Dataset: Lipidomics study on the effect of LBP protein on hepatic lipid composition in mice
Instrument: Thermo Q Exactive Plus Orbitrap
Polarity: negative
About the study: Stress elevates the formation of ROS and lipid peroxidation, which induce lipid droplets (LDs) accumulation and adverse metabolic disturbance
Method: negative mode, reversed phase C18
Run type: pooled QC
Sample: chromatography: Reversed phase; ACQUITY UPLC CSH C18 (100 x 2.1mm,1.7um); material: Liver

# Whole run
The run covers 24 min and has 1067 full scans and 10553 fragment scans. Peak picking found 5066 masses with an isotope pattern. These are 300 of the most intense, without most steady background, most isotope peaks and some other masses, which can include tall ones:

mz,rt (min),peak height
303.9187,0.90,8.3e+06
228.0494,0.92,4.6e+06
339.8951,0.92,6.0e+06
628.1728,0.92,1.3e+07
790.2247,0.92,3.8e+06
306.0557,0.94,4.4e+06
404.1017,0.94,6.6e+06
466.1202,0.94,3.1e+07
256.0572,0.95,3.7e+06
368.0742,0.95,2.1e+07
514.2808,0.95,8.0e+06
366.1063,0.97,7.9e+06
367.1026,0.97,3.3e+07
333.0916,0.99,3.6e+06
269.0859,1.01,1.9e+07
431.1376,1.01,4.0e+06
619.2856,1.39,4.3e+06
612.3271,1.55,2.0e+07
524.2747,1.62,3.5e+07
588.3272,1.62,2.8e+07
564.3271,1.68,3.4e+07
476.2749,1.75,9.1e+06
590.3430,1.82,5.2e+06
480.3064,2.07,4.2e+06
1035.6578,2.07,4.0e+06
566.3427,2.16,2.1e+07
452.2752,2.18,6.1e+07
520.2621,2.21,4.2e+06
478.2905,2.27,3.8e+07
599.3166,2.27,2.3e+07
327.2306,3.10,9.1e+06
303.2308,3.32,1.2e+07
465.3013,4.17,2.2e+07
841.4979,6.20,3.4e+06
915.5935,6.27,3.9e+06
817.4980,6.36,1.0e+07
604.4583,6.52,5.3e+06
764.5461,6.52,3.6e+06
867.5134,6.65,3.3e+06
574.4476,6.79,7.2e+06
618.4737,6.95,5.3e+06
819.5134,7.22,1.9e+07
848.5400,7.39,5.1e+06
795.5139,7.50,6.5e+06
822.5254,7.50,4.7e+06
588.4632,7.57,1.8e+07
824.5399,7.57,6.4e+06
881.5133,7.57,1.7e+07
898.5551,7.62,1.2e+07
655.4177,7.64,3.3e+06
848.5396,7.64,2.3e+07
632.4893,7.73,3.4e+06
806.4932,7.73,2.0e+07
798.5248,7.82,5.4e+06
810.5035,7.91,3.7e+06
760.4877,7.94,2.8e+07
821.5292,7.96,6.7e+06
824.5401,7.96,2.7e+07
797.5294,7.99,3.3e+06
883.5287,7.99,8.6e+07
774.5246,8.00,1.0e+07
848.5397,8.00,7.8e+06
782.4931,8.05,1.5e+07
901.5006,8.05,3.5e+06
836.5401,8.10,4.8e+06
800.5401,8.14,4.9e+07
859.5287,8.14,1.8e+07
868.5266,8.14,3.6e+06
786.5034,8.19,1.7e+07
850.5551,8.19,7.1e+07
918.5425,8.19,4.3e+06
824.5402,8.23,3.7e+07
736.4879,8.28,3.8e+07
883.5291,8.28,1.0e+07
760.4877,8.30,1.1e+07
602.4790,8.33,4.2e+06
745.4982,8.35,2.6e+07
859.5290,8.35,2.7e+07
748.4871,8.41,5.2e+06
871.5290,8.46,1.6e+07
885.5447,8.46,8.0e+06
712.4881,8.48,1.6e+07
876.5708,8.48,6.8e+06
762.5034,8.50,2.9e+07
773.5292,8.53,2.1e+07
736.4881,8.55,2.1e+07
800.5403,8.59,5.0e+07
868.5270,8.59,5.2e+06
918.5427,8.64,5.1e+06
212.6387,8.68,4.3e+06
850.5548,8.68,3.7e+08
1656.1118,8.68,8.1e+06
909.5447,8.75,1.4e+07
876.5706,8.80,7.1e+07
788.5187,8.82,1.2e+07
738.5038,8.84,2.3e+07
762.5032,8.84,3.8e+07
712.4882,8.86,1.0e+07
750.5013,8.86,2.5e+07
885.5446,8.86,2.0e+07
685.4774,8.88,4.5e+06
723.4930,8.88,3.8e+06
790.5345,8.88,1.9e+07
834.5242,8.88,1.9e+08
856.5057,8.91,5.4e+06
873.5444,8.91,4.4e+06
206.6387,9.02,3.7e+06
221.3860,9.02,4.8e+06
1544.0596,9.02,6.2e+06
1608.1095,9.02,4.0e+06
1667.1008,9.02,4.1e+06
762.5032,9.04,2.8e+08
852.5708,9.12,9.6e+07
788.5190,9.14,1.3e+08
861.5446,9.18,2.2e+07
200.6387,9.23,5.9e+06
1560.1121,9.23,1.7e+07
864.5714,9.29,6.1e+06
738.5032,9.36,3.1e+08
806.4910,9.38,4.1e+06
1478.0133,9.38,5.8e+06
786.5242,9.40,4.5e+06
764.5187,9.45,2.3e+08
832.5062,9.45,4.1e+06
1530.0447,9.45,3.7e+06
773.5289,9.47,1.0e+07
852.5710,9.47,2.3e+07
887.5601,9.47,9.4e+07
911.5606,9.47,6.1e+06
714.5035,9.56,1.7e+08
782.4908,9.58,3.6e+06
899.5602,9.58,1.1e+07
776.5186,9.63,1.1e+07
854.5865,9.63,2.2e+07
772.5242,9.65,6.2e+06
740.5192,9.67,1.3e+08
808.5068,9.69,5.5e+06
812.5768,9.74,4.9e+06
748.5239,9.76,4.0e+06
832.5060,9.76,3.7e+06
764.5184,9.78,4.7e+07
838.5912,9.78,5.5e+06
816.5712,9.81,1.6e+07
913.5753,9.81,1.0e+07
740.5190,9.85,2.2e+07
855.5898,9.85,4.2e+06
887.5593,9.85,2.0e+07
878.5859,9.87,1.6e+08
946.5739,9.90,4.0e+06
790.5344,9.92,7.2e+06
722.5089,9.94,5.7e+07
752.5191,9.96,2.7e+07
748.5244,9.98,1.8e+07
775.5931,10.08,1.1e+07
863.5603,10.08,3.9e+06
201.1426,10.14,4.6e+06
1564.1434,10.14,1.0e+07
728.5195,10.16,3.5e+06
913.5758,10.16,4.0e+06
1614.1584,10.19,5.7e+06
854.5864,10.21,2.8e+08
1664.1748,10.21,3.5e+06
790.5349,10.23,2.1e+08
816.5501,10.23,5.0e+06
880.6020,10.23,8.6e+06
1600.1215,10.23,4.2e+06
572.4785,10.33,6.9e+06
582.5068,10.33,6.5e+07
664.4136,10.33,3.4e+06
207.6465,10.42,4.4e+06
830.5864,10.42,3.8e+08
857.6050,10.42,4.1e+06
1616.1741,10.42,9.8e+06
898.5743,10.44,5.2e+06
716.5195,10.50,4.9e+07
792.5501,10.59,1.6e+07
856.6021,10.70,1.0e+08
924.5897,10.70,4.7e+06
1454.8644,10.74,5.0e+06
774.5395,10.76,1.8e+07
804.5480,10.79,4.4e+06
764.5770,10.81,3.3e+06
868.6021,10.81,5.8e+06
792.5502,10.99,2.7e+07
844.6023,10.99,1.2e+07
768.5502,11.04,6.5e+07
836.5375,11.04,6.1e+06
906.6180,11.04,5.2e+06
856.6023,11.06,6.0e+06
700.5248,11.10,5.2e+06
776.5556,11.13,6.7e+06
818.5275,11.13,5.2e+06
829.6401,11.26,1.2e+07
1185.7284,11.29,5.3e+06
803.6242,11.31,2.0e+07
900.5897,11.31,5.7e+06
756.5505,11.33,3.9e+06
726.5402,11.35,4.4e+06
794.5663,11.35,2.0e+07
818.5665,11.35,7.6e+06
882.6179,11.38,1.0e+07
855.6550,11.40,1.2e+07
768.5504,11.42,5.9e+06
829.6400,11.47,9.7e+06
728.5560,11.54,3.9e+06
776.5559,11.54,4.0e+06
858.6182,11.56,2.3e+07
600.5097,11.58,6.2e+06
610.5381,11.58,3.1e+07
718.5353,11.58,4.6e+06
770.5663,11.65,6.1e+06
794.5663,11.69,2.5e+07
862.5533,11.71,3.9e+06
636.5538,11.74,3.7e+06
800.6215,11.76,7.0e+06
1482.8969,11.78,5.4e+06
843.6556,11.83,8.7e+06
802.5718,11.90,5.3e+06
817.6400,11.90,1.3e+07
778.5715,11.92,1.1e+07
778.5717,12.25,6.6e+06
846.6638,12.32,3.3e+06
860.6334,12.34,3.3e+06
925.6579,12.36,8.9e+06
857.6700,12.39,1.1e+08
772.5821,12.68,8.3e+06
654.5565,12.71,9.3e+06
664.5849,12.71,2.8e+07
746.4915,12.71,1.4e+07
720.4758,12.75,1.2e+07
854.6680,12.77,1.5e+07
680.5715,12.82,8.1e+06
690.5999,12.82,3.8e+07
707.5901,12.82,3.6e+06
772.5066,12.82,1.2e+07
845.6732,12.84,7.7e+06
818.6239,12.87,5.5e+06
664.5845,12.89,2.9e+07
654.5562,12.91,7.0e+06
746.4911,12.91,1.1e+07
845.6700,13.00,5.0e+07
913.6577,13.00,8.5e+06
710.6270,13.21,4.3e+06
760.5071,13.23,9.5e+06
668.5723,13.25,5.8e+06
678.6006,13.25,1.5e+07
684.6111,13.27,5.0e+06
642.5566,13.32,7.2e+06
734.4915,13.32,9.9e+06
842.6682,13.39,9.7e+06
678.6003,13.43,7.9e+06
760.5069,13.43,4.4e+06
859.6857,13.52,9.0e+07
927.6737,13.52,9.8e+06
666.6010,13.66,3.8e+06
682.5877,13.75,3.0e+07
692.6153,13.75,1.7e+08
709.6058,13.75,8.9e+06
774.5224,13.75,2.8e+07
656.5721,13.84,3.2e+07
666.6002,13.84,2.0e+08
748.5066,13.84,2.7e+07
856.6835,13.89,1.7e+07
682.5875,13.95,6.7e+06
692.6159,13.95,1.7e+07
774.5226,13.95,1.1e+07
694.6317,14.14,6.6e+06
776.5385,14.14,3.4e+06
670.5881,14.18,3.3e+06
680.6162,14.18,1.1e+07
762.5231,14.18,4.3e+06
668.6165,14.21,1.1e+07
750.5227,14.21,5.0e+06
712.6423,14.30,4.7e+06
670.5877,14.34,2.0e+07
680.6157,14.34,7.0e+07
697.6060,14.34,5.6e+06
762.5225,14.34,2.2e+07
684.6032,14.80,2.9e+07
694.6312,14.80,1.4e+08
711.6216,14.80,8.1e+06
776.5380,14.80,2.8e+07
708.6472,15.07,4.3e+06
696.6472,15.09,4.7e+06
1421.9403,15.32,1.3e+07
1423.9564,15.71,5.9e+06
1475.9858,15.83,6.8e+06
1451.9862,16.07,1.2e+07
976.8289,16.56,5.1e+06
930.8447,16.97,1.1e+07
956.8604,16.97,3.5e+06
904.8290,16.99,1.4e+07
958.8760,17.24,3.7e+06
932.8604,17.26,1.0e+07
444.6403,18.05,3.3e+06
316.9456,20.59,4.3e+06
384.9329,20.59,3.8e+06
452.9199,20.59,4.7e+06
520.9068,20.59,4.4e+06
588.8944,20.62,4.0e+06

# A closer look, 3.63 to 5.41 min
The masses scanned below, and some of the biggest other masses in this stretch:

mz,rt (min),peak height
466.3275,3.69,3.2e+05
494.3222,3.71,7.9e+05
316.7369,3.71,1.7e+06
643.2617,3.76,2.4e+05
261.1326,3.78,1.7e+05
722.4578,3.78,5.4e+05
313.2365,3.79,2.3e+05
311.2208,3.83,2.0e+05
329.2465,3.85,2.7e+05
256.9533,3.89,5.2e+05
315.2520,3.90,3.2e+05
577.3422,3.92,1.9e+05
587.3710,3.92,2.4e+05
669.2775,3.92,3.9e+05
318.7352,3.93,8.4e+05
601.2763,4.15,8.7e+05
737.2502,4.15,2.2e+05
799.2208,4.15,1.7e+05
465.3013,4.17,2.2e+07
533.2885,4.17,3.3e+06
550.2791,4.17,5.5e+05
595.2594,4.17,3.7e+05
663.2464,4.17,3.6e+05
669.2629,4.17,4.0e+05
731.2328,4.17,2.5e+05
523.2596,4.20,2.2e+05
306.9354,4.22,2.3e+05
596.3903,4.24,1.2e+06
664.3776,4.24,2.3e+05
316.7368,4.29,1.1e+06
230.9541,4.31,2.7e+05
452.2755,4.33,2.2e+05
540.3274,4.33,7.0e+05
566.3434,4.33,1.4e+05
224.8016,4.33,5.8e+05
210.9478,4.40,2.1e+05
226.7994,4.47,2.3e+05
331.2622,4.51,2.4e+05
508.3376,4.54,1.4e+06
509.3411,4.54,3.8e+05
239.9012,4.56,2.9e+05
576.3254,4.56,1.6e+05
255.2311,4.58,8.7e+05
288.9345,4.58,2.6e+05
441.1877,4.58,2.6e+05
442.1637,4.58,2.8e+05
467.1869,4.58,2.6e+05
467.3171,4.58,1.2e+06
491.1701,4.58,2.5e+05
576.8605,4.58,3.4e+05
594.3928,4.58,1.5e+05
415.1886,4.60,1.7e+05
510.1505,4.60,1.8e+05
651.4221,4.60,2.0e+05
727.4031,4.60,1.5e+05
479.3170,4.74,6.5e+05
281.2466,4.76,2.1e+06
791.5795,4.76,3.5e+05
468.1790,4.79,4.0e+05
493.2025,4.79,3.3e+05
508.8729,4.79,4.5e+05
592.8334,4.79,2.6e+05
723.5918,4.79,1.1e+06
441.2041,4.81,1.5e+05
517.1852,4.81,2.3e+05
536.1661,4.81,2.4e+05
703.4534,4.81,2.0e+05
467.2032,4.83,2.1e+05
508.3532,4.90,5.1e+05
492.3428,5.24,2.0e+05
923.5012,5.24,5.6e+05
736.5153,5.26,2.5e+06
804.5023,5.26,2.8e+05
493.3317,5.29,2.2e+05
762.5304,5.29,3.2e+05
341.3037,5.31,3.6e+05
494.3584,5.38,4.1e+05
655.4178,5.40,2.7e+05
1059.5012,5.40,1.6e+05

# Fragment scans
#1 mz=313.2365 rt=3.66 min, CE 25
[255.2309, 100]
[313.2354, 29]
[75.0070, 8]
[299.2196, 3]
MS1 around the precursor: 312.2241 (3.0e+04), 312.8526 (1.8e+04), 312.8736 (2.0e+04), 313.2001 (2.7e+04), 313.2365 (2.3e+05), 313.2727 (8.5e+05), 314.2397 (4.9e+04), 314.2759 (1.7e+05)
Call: Likely formula C18H34O4 ([M-H]-, ion C18H33O4-).
Peak formulas, by exact mass:
m/z 313.2354 C18H33O4- (precursor)
m/z 255.2309 C16H31O2-

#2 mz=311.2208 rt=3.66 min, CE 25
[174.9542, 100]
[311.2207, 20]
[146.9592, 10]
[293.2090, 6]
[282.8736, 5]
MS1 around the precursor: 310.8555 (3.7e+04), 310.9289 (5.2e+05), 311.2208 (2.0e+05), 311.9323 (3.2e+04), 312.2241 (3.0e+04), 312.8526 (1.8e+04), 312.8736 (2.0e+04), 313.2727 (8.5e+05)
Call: Tentative composition C18H31O4-. Much of the strong signal is not assigned to this ion. The spectrum may be mixed.

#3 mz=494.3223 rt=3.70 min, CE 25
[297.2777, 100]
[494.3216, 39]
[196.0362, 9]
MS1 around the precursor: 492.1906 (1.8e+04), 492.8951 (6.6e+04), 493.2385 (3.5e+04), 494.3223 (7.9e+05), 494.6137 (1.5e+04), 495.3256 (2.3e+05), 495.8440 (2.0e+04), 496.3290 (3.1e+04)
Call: Level 3: LPE 19:0 | C24H50NO7P | [M-H]-.
Peak formulas, by exact mass:
m/z 494.3216 C24H49NO7P- (precursor)
m/z 297.2777 C19H37O2-
m/z 196.0362 C5H11NO5P-

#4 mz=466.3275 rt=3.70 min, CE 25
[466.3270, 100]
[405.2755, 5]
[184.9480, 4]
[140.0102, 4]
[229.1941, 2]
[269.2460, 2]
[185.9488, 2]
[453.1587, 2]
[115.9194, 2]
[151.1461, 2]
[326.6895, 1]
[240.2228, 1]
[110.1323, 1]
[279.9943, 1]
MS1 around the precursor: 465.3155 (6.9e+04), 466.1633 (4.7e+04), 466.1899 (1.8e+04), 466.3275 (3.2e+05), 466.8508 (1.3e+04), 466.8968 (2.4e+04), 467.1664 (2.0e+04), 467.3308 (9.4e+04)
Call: The ion is C23H49NO6P-.

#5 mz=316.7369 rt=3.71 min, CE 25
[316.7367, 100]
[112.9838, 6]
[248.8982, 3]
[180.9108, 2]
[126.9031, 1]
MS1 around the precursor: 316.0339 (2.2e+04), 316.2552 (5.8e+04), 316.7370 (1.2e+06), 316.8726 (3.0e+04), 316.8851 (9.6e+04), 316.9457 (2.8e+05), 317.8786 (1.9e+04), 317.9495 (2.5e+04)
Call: Likely inorganic or metal-containing ion.

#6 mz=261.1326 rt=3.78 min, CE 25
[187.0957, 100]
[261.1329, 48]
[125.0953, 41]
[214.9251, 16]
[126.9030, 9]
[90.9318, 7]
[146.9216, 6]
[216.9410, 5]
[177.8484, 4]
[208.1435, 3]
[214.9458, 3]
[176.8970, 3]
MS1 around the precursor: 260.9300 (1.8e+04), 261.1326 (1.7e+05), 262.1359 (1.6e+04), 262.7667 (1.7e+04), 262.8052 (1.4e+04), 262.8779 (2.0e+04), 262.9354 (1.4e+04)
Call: Tentative composition C12H21O6-. A better scan would help confirm this.
Peak formulas, by exact mass:
m/z 261.1329 C12H21O6- (precursor)
m/z 187.0957 C9H15O4-
m/z 125.0953 C8H13O-

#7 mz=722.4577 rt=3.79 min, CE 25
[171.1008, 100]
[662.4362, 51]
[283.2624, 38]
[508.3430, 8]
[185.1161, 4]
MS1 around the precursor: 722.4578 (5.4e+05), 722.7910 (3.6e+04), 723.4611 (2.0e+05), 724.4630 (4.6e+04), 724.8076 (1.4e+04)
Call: Likely formula C35H68NO9P ([M+HCOO]-, ion C36H69NO11P-).
Peak formulas, by exact mass:
m/z 662.4362 C34H65NO9P-
m/z 283.2624 C18H35O2-
m/z 171.1008 C9H15O3-

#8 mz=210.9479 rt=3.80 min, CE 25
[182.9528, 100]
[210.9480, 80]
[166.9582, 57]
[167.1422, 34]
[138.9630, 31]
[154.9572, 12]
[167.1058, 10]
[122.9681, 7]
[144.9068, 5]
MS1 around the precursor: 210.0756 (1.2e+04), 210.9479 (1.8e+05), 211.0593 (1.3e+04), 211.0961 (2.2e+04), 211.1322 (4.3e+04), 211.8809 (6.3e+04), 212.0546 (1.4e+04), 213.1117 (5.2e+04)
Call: Likely inorganic or metal-containing ion.

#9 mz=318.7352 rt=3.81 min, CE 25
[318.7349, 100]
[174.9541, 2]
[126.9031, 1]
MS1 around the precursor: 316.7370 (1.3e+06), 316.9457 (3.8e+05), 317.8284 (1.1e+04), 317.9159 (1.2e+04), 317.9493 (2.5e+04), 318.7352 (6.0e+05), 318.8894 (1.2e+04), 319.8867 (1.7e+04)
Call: Likely inorganic or metal-containing ion. A better scan would help confirm this.

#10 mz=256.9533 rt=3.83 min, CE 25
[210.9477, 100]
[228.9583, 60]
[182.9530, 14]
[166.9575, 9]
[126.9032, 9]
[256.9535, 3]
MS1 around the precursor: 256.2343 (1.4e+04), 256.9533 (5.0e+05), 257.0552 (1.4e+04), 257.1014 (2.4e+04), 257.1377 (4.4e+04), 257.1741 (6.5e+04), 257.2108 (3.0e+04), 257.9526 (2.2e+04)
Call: Likely inorganic or metal-containing ion.

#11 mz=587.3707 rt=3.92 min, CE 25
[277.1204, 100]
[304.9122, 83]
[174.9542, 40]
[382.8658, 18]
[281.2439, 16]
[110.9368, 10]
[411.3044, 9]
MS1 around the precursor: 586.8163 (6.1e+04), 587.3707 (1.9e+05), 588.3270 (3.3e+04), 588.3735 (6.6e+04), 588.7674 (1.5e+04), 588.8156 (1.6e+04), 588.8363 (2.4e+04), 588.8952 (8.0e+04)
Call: Tentative composition C30H55N2O7S-. A better scan would help confirm this. Much of the strong signal is not assigned to this ion.

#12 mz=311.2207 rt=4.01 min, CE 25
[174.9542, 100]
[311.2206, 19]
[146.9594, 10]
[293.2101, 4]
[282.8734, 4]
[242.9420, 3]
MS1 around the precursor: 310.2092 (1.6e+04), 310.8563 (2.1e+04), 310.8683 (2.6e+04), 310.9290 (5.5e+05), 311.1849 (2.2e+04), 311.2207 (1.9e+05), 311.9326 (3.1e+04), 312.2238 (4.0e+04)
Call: Tentative composition C18H31O4-. This spectrum alone may not be enough to confirm it. Much of the strong signal is not assigned to this ion. The spectrum may be mixed.

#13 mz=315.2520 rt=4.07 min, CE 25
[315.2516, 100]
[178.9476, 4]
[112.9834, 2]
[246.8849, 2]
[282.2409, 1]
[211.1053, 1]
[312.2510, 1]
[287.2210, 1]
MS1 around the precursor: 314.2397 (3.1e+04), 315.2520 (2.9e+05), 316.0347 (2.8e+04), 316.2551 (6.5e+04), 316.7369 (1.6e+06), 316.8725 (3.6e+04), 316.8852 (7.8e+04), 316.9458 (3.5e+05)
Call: Tentative composition C18H35O4-. A better scan would help confirm this.

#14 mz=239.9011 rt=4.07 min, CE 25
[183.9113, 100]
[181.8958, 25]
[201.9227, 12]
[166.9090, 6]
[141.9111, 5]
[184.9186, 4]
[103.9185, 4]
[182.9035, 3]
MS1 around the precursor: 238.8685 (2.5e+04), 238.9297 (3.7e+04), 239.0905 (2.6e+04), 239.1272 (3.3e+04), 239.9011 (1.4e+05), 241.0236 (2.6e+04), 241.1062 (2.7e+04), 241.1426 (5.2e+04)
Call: Likely inorganic or metal-containing ion.

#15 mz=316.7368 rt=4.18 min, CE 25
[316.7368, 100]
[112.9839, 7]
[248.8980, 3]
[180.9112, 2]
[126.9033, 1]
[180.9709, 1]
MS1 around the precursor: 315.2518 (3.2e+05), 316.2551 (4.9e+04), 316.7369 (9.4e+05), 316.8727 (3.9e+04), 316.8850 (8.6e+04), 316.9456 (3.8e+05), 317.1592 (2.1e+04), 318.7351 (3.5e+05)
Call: Likely inorganic or metal-containing ion.

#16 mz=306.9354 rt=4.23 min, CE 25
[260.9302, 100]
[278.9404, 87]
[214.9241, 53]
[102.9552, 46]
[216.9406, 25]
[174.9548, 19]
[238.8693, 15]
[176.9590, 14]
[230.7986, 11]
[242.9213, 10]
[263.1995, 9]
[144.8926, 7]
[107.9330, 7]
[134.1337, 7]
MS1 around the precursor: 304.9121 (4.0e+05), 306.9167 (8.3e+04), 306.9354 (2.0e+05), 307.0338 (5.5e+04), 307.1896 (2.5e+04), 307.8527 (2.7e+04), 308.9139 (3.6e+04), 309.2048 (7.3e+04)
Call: Likely inorganic or metal-containing ion.

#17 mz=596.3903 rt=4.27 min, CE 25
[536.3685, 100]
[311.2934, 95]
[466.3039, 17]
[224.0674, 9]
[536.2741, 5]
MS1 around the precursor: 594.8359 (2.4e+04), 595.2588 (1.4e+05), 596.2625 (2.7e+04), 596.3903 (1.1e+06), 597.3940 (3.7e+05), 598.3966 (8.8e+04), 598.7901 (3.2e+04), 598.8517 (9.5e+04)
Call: Lipid: LPC 20:0 (C28H58NO7P, [M+HCOO]-).
Peak formulas, by exact mass:
m/z 536.3685 C27H55NO7P-
m/z 311.2934 C20H39O2-
m/z 224.0674 C7H15NO5P-

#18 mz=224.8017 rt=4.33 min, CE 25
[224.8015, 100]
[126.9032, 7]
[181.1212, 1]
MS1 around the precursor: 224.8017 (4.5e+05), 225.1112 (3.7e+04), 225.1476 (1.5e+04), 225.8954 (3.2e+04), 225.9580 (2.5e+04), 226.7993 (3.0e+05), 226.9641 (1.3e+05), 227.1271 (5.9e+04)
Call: Likely inorganic or metal-containing ion. A better scan would help confirm this.

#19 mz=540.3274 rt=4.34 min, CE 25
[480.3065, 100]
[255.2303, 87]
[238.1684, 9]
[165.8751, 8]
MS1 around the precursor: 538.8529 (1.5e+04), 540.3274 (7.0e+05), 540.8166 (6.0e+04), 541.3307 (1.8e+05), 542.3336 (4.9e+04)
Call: The ion is C25H51NO9P-.
Peak formulas, by exact mass:
m/z 480.3065 C23H47NO7P-
m/z 255.2303 C16H31O2-

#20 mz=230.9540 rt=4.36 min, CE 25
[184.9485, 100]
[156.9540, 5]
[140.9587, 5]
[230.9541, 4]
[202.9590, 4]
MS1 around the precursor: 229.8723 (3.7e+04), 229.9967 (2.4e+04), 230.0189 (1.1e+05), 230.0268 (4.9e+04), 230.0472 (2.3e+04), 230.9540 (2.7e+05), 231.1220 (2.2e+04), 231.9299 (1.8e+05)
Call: Likely inorganic or metal-containing ion.

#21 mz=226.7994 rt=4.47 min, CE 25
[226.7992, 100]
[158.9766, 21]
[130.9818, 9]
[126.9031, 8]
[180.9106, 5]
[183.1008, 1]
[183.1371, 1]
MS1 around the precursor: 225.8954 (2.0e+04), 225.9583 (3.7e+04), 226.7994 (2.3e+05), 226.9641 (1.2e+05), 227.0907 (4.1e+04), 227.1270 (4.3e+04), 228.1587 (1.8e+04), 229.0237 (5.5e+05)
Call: Likely inorganic or metal-containing ion. The spectrum may be mixed.

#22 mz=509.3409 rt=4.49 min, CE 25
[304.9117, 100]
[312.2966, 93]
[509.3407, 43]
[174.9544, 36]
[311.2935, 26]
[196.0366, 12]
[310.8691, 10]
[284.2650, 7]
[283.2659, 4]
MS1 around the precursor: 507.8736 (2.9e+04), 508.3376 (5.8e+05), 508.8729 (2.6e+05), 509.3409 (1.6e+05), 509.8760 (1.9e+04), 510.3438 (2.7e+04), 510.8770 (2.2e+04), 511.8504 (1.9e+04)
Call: The ion is C25H51NO7P-. The selected precursor is its M+1 isotope peak. The spectrum may be mixed.

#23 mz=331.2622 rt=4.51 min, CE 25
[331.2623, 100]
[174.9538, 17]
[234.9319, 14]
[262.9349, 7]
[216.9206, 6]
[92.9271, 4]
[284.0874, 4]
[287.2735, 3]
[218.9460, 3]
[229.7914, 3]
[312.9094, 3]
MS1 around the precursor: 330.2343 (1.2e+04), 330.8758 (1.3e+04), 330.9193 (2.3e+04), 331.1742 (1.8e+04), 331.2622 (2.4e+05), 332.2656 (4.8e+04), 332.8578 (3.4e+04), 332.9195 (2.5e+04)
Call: Tentative composition C22H35O2-. A better scan would help confirm this.

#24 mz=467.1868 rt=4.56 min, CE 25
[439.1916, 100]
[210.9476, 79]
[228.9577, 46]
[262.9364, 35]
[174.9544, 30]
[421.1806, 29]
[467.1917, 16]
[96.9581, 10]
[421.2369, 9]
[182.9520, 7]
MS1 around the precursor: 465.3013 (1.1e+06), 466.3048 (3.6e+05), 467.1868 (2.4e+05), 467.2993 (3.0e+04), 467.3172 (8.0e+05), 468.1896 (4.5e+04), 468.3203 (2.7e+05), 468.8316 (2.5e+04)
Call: Losses from the precursor: CO to 439.1916. The spectrum may be mixed.

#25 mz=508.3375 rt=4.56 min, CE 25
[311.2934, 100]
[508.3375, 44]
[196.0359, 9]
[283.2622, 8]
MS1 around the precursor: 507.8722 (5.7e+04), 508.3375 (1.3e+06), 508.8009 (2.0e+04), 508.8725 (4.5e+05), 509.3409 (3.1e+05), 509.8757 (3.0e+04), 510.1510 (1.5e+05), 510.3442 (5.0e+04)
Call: Lipid: LPE 20:0 (C25H52NO7P, [M-H]-). The spectrum gives chain length, not branching or attachment site.
Peak formulas, by exact mass:
m/z 508.3375 C25H51NO7P- (precursor)
m/z 311.2934 C20H39O2-
m/z 283.2622 C18H35O2-
m/z 196.0359 C5H11NO5P-

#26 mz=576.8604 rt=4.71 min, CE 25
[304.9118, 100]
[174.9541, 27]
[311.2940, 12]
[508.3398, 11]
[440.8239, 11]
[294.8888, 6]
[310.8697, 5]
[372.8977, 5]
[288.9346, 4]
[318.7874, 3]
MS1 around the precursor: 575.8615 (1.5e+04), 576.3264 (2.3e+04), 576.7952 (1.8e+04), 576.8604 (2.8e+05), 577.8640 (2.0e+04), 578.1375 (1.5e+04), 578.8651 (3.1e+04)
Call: Likely inorganic or metal-containing ion.

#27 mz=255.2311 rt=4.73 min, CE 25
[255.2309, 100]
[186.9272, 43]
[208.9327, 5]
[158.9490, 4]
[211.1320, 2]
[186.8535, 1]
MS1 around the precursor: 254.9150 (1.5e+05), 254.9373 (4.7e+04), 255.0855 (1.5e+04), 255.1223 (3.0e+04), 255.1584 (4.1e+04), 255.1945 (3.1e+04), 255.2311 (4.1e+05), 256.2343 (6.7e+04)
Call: Likely inorganic or metal-containing ion. Possibly formed in the source.

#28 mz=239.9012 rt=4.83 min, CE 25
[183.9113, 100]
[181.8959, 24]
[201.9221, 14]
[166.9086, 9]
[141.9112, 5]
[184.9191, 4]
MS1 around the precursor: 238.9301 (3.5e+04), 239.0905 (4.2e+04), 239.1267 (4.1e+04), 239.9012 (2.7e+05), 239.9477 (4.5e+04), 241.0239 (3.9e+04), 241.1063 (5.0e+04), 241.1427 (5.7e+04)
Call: Likely inorganic or metal-containing ion.

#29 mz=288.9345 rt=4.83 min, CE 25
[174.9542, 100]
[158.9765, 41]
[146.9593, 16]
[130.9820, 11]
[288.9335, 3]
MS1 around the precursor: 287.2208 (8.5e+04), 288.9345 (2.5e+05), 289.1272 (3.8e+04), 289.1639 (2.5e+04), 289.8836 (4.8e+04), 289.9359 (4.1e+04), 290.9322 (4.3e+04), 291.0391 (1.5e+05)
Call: Likely inorganic or metal-containing ion.

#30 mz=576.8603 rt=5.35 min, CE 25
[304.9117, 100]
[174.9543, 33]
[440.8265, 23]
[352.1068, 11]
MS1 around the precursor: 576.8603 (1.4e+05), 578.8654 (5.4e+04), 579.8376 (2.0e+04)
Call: Likely inorganic or metal-containing ion.

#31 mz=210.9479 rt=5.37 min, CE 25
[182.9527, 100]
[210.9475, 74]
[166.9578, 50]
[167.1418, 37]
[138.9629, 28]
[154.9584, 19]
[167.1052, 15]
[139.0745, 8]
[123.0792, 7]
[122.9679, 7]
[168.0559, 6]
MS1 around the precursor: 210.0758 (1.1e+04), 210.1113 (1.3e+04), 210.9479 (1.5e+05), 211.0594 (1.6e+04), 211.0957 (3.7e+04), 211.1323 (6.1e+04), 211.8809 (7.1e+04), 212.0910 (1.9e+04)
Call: Likely inorganic or metal-containing ion.

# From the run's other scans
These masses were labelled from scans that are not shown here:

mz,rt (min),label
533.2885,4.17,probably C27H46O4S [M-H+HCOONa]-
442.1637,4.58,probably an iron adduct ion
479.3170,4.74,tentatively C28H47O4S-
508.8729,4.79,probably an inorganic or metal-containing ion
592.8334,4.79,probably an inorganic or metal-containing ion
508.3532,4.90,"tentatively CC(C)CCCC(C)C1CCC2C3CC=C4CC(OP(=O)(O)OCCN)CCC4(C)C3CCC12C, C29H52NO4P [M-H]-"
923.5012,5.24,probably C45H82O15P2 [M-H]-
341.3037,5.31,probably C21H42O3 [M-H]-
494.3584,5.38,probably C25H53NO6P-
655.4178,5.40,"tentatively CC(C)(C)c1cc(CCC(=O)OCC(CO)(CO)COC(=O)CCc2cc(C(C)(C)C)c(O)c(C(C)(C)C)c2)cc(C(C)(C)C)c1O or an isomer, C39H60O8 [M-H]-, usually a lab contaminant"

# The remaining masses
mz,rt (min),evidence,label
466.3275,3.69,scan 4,probably C23H49NO6P-
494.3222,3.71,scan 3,"LPE 19:0, C24H50NO7P [M-H]-"
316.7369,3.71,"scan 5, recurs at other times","probably an inorganic or metal-containing ion (perhaps background, or a peak's tail)"
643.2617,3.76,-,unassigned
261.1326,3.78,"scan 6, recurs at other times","tentatively C12H21O6- (perhaps background, or a peak's tail)"
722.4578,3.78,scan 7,probably C35H68NO9P [M+HCOO]-
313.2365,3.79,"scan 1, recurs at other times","probably C18H34O4 [M-H]- (perhaps background, or a peak's tail)"
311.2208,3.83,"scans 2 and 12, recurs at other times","tentatively C18H31O4- (the spectrum may be mixed) (perhaps background, or a peak's tail)"
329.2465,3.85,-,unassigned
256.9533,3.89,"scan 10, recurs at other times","probably an inorganic or metal-containing ion (perhaps background, or a peak's tail)"
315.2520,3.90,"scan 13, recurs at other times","tentatively C18H35O4- (perhaps background, or a peak's tail)"
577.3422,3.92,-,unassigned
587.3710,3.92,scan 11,tentatively C30H55N2O7S- (the spectrum may be mixed)
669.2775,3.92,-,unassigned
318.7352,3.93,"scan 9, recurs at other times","probably an inorganic or metal-containing ion (perhaps background, or a peak's tail)"
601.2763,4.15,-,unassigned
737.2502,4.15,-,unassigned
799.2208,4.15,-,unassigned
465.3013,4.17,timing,probably [M-H]- of the molecule that gives 533.2885 (C27H46O4S)
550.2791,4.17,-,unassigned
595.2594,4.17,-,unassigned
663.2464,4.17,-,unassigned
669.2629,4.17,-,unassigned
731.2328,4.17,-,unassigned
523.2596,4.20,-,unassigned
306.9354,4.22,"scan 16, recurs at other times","probably an inorganic or metal-containing ion (perhaps background, or a peak's tail)"
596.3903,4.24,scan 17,"LPC 20:0, C28H58NO7P [M+HCOO]-"
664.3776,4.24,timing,probably [M+HCOO+HCOONa]- of the molecule that gives 596.3903 (LPC 20:0)
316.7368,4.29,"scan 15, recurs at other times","probably an inorganic or metal-containing ion (perhaps background, or a peak's tail)"
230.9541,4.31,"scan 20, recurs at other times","probably an inorganic or metal-containing ion (perhaps background, or a peak's tail)"
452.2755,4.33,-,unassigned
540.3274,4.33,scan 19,C25H51NO9P-
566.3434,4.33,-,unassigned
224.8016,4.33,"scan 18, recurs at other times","probably an inorganic or metal-containing ion (perhaps background, or a peak's tail)"
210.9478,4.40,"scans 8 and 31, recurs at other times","probably an inorganic or metal-containing ion (perhaps background, or a peak's tail)"
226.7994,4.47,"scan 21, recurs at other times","probably an inorganic or metal-containing ion (perhaps background, or a peak's tail)"
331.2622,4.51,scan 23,tentatively C22H35O2-
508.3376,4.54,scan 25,"LPE 20:0, C25H52NO7P [M-H]-"
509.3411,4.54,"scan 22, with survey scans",probably an isotope peak of 508.3376
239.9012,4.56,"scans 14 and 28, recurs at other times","probably an inorganic or metal-containing ion (perhaps background, or a peak's tail)"
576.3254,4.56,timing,probably [M-H+HCOONa]- of the molecule that gives 508.3376 (LPE 20:0)
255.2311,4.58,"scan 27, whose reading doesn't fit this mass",unassigned
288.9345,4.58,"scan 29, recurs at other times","probably an inorganic or metal-containing ion (perhaps background, or a peak's tail)"
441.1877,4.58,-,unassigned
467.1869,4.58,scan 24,unassigned
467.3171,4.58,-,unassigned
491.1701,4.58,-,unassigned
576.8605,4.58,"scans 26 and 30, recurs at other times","probably an inorganic or metal-containing ion (perhaps background, or a peak's tail)"
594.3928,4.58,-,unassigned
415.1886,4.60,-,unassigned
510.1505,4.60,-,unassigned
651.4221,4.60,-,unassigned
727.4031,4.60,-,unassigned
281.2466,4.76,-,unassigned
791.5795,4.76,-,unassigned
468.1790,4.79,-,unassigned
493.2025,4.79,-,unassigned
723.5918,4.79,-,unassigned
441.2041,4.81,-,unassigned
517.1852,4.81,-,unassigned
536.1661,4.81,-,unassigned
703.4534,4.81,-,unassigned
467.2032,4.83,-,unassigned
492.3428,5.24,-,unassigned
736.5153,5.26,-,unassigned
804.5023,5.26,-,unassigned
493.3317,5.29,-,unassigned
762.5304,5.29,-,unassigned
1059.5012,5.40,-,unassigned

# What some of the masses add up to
- At 4.17 min, 2 masses probably come from one molecule, C27H46O4S: 533.2885 [M-H+HCOONa]- and 465.3013 [M-H]-.
- At 4.24 min, 2 masses probably come from one molecule, LPC 20:0 (C28H58NO7P): 596.3903 [M+HCOO]- and 664.3776 [M+HCOO+HCOONa]-.
- At 4.54 min, 2 masses probably come from one molecule, LPE 20:0 (C25H52NO7P): 508.3376 [M-H]- and 576.3254 [M-H+HCOONa]-.